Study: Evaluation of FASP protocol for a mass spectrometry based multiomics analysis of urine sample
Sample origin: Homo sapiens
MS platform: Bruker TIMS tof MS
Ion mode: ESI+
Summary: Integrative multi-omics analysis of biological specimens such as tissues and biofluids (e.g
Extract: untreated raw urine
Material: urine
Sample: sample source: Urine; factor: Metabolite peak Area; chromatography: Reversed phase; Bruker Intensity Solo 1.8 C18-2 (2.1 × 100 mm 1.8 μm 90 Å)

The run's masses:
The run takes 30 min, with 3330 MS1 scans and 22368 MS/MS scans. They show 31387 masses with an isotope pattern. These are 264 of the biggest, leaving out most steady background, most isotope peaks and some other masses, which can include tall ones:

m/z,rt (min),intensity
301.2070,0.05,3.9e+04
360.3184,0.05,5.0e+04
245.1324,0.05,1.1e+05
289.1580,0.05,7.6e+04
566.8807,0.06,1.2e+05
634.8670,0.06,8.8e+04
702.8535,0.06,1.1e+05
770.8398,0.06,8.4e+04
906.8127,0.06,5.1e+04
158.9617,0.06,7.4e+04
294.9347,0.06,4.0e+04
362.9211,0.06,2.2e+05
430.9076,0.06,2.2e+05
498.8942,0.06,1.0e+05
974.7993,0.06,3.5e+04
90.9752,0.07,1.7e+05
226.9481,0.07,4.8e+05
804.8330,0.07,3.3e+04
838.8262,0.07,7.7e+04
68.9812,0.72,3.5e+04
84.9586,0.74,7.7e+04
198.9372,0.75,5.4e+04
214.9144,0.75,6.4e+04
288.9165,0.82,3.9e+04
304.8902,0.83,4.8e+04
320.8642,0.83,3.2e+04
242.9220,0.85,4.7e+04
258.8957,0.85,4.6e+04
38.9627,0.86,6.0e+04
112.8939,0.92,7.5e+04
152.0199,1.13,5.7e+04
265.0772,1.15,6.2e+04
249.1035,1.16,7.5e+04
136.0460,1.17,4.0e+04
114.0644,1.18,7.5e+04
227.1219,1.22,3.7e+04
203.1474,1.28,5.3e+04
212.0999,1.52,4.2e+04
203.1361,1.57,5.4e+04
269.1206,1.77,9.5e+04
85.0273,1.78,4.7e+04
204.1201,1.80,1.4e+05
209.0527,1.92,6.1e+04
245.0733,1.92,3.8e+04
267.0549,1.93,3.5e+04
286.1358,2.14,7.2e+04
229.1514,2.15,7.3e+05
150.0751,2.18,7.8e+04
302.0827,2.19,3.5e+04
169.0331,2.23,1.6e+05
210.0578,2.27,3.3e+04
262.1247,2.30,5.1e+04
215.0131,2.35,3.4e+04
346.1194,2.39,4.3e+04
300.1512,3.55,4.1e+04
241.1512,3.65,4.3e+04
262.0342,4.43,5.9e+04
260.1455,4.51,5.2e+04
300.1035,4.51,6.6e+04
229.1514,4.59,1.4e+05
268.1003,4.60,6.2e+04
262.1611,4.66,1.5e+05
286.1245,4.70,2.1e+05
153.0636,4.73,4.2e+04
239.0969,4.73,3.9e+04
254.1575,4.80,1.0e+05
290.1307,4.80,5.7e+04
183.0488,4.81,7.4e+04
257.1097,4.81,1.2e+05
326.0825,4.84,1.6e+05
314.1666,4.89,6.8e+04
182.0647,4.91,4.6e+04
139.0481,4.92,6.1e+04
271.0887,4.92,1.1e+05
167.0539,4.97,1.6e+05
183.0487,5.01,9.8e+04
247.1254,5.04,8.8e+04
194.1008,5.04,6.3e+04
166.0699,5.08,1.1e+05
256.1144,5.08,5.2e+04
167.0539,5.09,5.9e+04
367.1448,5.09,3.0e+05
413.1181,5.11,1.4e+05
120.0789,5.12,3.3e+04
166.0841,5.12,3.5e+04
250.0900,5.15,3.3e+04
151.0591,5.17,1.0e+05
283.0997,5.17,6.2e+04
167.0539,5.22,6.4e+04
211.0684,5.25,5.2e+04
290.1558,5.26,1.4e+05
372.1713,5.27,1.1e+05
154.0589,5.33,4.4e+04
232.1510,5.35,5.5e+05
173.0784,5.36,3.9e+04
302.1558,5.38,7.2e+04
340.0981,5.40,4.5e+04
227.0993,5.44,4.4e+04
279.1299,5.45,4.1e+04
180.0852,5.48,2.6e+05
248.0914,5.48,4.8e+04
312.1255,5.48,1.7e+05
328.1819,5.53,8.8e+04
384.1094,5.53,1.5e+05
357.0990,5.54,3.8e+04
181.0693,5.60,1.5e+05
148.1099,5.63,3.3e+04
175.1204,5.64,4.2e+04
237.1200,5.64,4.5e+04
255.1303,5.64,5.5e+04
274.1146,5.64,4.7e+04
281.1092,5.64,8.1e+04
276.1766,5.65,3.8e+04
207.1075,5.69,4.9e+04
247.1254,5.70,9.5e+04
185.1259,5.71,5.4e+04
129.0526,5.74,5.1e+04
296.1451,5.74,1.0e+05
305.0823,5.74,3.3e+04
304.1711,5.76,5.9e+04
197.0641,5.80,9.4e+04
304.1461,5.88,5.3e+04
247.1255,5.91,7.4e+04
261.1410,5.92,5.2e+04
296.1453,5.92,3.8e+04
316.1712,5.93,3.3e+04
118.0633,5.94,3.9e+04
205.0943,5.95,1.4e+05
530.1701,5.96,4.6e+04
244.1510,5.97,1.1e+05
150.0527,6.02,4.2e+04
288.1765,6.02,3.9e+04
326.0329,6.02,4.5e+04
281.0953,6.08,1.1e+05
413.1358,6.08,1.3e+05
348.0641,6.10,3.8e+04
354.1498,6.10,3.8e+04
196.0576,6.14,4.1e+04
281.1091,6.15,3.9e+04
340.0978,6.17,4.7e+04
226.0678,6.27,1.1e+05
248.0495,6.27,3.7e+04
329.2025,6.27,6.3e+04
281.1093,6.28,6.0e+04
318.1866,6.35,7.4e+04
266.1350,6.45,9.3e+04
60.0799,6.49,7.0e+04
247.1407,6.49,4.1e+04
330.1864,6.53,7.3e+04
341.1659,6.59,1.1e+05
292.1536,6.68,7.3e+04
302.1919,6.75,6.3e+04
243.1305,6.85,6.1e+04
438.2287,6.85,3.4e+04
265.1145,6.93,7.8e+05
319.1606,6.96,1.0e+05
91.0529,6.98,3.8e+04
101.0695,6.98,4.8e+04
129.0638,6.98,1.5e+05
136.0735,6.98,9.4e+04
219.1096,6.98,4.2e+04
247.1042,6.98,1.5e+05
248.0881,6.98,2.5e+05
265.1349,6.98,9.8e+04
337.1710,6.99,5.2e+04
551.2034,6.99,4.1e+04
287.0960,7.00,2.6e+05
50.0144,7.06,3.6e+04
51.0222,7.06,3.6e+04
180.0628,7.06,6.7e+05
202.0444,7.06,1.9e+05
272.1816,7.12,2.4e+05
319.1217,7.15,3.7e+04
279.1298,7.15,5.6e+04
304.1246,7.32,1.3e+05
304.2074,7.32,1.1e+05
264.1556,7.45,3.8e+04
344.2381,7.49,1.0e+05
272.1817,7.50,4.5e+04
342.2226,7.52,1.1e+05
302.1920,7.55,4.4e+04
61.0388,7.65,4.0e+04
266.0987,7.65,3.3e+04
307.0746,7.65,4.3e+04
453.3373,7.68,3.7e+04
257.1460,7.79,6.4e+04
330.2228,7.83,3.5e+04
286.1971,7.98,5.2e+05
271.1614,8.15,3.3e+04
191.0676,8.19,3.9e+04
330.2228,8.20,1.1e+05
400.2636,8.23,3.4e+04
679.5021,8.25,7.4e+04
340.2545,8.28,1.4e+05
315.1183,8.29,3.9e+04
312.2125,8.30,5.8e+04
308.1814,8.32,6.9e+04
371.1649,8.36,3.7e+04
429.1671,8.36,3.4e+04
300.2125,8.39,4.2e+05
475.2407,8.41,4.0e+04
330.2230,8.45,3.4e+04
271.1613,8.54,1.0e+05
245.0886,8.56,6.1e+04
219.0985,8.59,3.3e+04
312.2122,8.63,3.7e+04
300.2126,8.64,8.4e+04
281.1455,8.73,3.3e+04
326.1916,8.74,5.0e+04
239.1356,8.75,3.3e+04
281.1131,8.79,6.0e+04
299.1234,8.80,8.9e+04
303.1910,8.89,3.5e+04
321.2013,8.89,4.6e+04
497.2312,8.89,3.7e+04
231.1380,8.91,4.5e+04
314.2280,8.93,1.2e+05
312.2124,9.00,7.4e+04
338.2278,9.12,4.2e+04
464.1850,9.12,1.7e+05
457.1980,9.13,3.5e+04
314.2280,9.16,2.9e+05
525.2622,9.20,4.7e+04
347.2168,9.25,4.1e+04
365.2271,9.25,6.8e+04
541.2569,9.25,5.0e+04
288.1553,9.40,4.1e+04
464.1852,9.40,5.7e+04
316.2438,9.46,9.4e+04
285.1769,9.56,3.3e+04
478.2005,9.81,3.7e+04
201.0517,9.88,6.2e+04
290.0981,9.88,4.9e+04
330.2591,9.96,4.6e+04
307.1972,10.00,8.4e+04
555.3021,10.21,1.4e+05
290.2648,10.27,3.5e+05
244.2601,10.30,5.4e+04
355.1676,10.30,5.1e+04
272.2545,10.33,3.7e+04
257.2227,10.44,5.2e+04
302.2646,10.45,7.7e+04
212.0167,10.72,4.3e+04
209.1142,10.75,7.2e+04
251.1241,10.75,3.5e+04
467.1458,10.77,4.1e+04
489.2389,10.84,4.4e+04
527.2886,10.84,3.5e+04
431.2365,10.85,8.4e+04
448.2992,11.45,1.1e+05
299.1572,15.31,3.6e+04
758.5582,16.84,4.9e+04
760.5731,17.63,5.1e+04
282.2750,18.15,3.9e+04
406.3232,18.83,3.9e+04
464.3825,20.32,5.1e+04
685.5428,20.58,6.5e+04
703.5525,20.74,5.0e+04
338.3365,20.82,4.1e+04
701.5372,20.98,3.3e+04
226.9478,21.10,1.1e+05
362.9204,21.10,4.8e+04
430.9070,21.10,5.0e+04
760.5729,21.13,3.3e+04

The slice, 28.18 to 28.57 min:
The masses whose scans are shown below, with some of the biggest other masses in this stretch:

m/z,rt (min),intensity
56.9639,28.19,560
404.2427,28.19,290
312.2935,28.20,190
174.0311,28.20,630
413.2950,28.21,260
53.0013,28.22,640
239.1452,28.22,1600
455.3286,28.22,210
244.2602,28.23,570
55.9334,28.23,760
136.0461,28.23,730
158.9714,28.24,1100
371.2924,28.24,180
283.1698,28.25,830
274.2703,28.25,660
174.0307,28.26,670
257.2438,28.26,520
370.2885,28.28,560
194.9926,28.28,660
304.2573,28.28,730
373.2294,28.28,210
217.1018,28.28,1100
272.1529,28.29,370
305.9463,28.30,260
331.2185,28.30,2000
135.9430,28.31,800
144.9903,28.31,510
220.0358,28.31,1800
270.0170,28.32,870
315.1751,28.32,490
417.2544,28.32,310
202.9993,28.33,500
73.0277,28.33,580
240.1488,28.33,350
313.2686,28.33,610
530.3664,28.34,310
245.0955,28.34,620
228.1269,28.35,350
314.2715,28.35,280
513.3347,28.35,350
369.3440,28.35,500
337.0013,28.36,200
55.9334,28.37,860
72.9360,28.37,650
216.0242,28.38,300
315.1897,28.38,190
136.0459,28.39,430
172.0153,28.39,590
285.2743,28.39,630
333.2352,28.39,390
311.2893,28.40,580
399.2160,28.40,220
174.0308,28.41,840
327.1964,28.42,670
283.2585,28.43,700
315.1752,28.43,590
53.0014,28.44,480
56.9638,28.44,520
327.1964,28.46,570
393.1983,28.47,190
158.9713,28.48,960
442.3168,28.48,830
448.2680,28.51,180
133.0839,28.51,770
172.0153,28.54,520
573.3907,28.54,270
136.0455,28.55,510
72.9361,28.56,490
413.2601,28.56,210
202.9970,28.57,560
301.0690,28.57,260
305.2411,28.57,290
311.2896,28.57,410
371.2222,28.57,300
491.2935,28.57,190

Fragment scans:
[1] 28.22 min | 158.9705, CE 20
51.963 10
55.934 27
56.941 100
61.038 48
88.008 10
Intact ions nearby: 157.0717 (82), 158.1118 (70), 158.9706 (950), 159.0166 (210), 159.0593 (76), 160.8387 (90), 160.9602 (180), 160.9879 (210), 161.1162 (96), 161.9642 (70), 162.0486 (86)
Reads as inorganic or metal-containing ion.

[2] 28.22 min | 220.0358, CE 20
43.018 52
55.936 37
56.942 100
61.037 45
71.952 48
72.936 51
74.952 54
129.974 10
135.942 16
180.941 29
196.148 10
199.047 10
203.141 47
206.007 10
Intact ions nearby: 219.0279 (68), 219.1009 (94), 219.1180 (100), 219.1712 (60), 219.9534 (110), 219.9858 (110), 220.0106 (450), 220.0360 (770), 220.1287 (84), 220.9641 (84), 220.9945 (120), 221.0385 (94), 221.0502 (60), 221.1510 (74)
Reads as inorganic or metal-containing ion. The spectrum may be mixed.

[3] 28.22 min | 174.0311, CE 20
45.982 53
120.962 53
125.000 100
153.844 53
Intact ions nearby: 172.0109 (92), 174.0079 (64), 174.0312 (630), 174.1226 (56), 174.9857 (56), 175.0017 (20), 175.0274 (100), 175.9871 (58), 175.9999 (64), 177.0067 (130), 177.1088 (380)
Reads as inorganic or metal-containing ion.

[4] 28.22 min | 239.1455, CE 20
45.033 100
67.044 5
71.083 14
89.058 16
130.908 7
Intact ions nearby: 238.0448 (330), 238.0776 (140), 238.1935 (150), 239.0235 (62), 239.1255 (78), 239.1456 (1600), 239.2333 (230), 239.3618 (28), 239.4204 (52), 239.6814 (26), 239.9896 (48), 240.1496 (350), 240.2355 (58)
Tentatively pentaethylene glycol, OCCOCCOCCOCCOCCO (C10H22O6, [M+H]+). Likely class: Organooxygen compounds. A better scan would help confirm this.
Structure candidates for C10H22O6 [M+H]+, most likely first: pentaethylene glycol, OCCOCCOCCOCCOCCO: 0.59 | other: 0.41
Annotated peaks: 45.033 C2H5O+ | 89.058 C4H9O2+

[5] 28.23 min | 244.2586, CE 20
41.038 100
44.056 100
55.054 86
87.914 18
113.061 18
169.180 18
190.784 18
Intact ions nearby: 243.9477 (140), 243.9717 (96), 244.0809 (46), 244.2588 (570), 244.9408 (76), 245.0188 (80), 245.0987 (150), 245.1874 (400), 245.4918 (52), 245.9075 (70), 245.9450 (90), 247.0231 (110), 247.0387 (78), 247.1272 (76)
Fragments with one fitting formula: 41.038 C3H5+. No confident formula. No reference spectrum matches.

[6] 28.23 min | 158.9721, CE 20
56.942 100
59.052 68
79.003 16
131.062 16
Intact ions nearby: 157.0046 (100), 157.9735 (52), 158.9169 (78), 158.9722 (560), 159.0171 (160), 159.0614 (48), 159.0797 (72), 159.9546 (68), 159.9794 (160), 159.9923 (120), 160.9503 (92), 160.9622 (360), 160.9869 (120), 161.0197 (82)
Reads as inorganic or metal-containing ion. A better scan would help confirm this.

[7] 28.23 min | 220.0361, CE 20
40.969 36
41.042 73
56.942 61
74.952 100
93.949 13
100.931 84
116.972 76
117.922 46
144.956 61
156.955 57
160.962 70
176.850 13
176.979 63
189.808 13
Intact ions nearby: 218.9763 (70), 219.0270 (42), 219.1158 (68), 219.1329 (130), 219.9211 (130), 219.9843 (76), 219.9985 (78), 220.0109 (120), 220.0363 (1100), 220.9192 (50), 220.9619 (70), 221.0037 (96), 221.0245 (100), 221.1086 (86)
Reads as inorganic or metal-containing ion.

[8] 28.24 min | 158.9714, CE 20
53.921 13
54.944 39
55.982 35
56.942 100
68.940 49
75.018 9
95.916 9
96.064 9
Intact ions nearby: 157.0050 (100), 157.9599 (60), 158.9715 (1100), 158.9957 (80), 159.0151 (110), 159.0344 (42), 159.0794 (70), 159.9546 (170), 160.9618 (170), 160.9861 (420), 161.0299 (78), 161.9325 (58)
Reads as inorganic or metal-containing ion.

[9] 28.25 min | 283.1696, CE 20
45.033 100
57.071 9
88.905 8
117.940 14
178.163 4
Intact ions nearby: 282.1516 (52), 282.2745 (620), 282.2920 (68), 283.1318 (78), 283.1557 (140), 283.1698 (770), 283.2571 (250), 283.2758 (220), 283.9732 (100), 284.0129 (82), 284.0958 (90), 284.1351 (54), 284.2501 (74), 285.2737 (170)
Tentatively Hexaethylene glycol, OCCOCCOCCOCCOCCOCCO (C12H26O7, [M+H]+). Likely class: Organooxygen compounds. A better scan would help confirm this.
Structure candidates for C12H26O7 [M+H]+, most likely first: Hexaethylene glycol, OCCOCCOCCOCCOCCOCCO: 0.65 | other: 0.35
Annotated peaks: 45.033 C2H5O+ | 57.071 C4H9+

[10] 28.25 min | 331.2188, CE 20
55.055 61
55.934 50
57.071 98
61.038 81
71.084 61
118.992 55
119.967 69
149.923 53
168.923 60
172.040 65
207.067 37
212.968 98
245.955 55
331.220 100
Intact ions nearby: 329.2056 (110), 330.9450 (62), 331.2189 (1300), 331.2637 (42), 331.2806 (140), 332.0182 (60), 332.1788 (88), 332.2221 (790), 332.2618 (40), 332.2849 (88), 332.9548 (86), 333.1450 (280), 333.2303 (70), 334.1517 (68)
Fragments with one fitting formula: 71.084 C5H11+, 57.071 C4H9+, 55.055 C4H7+. No confident formula. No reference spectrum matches.

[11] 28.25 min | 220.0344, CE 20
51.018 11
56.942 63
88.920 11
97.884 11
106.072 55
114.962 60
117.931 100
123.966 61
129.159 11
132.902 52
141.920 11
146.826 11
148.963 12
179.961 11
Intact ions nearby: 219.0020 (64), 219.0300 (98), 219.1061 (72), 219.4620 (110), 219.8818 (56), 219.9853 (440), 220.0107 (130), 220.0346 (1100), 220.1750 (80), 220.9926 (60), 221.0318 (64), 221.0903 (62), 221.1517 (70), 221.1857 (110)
Reads as inorganic or metal-containing ion.

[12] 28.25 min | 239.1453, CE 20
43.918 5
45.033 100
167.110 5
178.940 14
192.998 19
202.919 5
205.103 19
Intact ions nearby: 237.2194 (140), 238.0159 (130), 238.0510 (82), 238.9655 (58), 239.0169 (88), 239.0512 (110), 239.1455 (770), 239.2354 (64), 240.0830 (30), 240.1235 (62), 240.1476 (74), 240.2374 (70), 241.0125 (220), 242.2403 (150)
Ion C10H23O6+, likely [M+H]+ of C10H22O6; structure open. Likely class: Organooxygen compounds. A better scan would help confirm this.
Structure candidates for C10H22O6 [M+H]+, most likely first: pentaethylene glycol, OCCOCCOCCOCCOCCO: 0.26 | other: 0.74
Annotated peaks: 45.033 C2H5O+

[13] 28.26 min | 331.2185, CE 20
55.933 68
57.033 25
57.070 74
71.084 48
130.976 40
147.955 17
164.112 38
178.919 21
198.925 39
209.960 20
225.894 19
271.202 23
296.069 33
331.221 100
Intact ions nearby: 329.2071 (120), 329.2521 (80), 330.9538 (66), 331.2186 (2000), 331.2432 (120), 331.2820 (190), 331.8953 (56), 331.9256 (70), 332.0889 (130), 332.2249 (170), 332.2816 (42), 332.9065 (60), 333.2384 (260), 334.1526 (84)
Fragments with one fitting formula: 71.084 C5H11+, 57.070 C4H9+, 57.033 C3H5O+. No confident formula. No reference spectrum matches.

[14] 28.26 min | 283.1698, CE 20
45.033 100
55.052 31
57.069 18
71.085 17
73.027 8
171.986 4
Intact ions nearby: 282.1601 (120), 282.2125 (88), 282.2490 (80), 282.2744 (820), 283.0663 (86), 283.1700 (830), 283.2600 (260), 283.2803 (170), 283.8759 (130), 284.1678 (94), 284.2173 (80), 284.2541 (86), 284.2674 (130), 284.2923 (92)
Tentatively Hexaethylene glycol, OCCOCCOCCOCCOCCOCCO (C12H26O7, [M+H]+). Likely class: Organooxygen compounds. A better scan would help confirm this. The spectrum may be mixed.
Structure candidates for C12H26O7 [M+H]+, most likely first: Hexaethylene glycol, OCCOCCOCCOCCOCCOCCO: 0.64 | other: 0.36
Annotated peaks: 45.033 C2H5O+ | 55.052 C4H7+ | 57.069 C4H9+ | 71.085 C5H11+ | 73.027 C3H5O2+

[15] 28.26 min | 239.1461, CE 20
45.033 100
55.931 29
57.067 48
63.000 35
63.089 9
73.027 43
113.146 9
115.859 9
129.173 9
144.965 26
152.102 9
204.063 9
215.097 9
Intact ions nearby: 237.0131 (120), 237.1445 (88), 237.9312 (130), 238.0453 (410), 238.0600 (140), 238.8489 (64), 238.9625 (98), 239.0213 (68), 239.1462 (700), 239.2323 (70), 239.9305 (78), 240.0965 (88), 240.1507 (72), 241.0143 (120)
Ion C10H23O6+, likely [M+H]+ of C10H22O6; structure open. Likely class: Organooxygen compounds. A better scan would help confirm this.
Structure candidates for C10H22O6 [M+H]+, most likely first: pentaethylene glycol, OCCOCCOCCOCCOCCO: 0.26 | other: 0.74
Annotated peaks: 45.033 C2H5O+ | 73.027 C3H5O2+

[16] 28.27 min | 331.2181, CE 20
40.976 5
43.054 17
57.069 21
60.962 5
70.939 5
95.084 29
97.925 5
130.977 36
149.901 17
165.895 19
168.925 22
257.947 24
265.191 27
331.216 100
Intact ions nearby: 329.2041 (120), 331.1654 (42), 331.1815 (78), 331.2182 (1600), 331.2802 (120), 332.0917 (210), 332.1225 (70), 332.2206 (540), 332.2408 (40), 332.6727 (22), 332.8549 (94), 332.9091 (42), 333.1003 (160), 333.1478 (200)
Fragments with one fitting formula: 57.069 C4H9+, 43.054 C3H7+. No confident formula. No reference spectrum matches.

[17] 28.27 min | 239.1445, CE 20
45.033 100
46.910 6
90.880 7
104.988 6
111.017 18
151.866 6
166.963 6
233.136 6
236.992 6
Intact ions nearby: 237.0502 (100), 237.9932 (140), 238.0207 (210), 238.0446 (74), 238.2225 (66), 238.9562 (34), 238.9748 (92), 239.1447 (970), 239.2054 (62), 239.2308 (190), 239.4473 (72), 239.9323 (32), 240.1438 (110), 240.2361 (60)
Ion C10H23O6+, likely [M+H]+ of C10H22O6; structure open. Likely class: Organooxygen compounds. A better scan would help confirm this.
Structure candidates for C10H22O6 [M+H]+, most likely first: pentaethylene glycol, OCCOCCOCCOCCOCCO: 0.26 | other: 0.74
Annotated peaks: 45.033 C2H5O+

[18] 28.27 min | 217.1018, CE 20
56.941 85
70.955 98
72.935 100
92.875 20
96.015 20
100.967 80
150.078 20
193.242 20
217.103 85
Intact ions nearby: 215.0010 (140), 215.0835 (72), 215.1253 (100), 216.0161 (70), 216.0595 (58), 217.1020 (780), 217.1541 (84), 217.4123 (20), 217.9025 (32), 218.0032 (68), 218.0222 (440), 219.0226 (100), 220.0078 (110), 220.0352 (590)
Reads as inorganic or metal-containing ion. A better scan would help confirm this.

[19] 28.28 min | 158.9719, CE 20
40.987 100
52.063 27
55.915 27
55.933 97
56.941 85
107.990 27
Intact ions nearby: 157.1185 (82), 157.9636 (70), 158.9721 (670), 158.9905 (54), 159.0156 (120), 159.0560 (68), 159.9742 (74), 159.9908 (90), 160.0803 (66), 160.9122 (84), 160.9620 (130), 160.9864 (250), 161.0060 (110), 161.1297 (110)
Reads as inorganic or metal-containing ion.

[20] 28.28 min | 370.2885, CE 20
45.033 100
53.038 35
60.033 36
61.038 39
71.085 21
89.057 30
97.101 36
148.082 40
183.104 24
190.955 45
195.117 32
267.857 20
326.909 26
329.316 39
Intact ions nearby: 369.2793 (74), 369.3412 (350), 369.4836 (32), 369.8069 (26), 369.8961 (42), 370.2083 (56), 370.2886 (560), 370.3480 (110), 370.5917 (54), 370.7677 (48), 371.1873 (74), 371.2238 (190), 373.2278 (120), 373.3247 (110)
Tentative composition C21H40NO4+. A better scan would help confirm this. Much of the strong signal is not assigned to this ion.

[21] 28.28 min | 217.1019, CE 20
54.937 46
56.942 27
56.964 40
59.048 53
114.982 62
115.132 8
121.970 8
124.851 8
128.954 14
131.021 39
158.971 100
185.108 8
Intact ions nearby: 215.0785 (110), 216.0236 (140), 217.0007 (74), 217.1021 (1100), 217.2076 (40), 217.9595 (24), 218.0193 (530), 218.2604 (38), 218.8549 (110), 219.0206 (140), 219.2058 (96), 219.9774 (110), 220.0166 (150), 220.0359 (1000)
Reads as inorganic or metal-containing ion. A better scan would help confirm this.

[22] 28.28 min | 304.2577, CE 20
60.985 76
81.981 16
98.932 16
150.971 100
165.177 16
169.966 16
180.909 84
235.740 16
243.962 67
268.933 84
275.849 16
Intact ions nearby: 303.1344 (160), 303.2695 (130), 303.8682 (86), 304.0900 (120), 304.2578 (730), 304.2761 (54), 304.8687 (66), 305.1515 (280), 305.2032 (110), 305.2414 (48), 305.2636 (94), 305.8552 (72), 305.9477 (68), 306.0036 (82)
Tentative composition C18H35NNaO+. This ion alone may not settle the call. Much of the strong signal is not assigned to this ion.

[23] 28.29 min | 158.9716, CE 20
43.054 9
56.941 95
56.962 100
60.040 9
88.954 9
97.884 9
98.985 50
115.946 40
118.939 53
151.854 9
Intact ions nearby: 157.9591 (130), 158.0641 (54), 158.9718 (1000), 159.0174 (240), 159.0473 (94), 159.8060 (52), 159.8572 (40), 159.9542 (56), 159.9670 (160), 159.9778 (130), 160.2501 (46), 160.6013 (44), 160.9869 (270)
Reads as inorganic or metal-containing ion.

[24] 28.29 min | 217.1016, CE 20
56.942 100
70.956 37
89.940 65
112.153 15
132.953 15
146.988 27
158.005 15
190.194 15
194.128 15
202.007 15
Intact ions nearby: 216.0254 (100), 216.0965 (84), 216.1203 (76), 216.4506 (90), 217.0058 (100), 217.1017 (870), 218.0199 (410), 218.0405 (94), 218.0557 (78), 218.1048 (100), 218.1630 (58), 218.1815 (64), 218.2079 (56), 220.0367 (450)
Reads as inorganic or metal-containing ion. A better scan would help confirm this.

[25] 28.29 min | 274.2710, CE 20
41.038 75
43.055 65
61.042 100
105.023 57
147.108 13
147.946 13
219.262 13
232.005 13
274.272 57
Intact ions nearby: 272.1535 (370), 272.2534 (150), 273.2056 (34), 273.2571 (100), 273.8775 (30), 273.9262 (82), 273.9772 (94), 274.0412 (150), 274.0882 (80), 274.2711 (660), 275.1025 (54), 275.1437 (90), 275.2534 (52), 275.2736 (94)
Tentative composition C16H36NO2+. Much of the strong signal is not assigned to this ion.

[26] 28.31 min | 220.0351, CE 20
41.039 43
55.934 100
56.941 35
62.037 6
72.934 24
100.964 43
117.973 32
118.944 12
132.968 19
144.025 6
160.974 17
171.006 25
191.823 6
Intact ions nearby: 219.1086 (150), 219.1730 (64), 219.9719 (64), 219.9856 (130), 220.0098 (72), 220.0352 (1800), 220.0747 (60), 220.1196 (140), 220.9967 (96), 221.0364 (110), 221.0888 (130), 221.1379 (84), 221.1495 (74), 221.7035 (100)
Reads as inorganic or metal-containing ion.

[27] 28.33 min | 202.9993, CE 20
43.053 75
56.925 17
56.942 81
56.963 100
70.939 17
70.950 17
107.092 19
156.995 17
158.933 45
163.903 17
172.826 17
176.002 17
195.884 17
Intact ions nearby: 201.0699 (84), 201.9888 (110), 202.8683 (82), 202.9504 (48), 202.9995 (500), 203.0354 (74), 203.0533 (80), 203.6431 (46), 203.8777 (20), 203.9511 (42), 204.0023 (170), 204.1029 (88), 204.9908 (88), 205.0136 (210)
Reads as inorganic or metal-containing ion.

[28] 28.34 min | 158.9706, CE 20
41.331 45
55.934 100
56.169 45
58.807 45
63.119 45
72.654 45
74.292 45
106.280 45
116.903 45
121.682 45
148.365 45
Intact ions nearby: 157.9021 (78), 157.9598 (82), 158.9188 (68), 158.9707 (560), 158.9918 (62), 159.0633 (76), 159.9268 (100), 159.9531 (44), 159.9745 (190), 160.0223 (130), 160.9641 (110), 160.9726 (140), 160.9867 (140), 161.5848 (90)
Reads as inorganic or metal-containing ion. A better scan would help confirm this.

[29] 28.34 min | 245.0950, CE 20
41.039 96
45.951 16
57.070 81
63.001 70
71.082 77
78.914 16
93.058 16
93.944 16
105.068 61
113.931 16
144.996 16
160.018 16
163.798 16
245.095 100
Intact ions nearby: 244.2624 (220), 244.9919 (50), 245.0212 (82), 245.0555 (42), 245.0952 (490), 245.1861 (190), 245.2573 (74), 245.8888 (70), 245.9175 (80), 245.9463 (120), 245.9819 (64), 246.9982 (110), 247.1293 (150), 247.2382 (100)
Fragments with one fitting formula: 57.070 C4H9+, 41.039 C3H5+. No confident formula. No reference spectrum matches. The spectrum may be mixed.

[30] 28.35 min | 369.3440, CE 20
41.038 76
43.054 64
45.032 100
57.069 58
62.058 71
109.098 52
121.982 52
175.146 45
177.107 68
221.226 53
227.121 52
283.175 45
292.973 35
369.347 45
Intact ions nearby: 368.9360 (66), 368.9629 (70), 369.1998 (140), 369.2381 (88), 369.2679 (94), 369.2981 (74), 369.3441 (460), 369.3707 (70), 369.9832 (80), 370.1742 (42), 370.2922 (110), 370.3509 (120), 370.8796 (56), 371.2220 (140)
Fragments with one fitting formula: 62.058 C2H8NO+, 57.069 C4H9+, 45.032 C2H5O+, 43.054 C3H7+, 41.038 C3H5+. Ranked ion formulas (unconfirmed): C22H45N2O2+, score 0.36. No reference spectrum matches. The spectrum may be mixed.

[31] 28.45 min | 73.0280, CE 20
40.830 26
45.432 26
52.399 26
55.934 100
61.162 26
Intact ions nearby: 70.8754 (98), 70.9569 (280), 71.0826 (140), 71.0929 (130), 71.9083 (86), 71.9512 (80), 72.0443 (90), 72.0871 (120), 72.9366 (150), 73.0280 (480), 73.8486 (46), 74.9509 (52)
Tentative composition C3H5O2+. May be an in-source fragment. Much of the strong signal is not assigned to this ion.

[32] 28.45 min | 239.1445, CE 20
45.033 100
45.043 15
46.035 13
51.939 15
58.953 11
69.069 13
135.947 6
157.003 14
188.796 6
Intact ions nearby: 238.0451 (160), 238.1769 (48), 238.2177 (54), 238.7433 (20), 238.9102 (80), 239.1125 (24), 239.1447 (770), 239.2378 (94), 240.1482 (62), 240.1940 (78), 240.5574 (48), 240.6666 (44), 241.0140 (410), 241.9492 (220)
Ion C10H23O6+, likely [M+H]+ of C10H22O6; structure open. A better scan would help confirm this.
Structure candidates for C10H22O6 [M+H]+, most likely first: pentaethylene glycol, OCCOCCOCCOCCOCCO: 0.24 | other: 0.76
Annotated peaks: 45.033 C2H5O+ | 69.069 C5H9+

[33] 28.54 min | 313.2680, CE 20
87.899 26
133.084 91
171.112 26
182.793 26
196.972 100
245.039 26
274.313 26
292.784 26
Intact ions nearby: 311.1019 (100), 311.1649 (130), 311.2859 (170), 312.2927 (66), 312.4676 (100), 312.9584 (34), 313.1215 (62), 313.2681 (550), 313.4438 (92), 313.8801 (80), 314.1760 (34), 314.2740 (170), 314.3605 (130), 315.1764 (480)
Tentative composition C19H37O3+. A better scan would help confirm this. Much of the strong signal is not assigned to this ion.

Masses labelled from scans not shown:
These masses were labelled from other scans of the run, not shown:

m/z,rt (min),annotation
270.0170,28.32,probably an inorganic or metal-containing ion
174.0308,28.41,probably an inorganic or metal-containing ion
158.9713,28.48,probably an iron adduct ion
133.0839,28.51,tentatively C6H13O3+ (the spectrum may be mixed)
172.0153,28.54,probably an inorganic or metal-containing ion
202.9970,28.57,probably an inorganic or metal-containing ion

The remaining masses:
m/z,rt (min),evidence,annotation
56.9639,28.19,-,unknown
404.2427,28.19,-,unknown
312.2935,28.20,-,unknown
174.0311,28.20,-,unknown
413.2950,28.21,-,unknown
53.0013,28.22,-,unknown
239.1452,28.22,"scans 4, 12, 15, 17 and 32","tentatively pentaethylene glycol, C10H22O6 [M+H]+, usually a lab contaminant"
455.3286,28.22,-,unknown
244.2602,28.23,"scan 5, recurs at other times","unknown (perhaps background, or a peak's tail)"
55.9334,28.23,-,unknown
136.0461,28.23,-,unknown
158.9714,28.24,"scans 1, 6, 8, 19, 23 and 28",probably an inorganic or metal-containing ion
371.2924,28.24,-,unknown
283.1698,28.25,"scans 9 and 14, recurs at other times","tentatively Hexaethylene glycol, C12H26O7 [M+H]+, usually a lab contaminant (perhaps background, or a peak's tail)"
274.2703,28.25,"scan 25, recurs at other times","tentatively C16H36NO2+ (the spectrum may be mixed) (perhaps background, or a peak's tail)"
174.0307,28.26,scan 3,probably an inorganic or metal-containing ion
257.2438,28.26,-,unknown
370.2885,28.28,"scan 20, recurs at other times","tentatively C21H40NO4+ (the spectrum may be mixed) (perhaps background, or a peak's tail)"
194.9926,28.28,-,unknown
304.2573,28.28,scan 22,tentatively C18H35NNaO+ (the spectrum may be mixed)
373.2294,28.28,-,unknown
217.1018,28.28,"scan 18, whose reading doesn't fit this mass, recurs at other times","unknown (perhaps background, or a peak's tail)"
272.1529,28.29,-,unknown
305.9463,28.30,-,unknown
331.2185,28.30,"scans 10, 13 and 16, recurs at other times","unknown (perhaps background, or a peak's tail)"
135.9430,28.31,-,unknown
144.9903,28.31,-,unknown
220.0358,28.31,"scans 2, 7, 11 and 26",probably an inorganic or metal-containing ion
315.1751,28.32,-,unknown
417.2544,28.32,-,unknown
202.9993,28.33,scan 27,probably an inorganic or metal-containing ion
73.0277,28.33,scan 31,tentatively C3H5O2+ (the spectrum may be mixed)
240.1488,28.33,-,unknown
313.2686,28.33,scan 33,tentatively C19H37O3+ (the spectrum may be mixed)
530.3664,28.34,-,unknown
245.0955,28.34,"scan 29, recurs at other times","unknown (perhaps background, or a peak's tail)"
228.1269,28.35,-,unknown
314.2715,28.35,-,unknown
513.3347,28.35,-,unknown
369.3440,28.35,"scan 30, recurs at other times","unknown (perhaps background, or a peak's tail)"
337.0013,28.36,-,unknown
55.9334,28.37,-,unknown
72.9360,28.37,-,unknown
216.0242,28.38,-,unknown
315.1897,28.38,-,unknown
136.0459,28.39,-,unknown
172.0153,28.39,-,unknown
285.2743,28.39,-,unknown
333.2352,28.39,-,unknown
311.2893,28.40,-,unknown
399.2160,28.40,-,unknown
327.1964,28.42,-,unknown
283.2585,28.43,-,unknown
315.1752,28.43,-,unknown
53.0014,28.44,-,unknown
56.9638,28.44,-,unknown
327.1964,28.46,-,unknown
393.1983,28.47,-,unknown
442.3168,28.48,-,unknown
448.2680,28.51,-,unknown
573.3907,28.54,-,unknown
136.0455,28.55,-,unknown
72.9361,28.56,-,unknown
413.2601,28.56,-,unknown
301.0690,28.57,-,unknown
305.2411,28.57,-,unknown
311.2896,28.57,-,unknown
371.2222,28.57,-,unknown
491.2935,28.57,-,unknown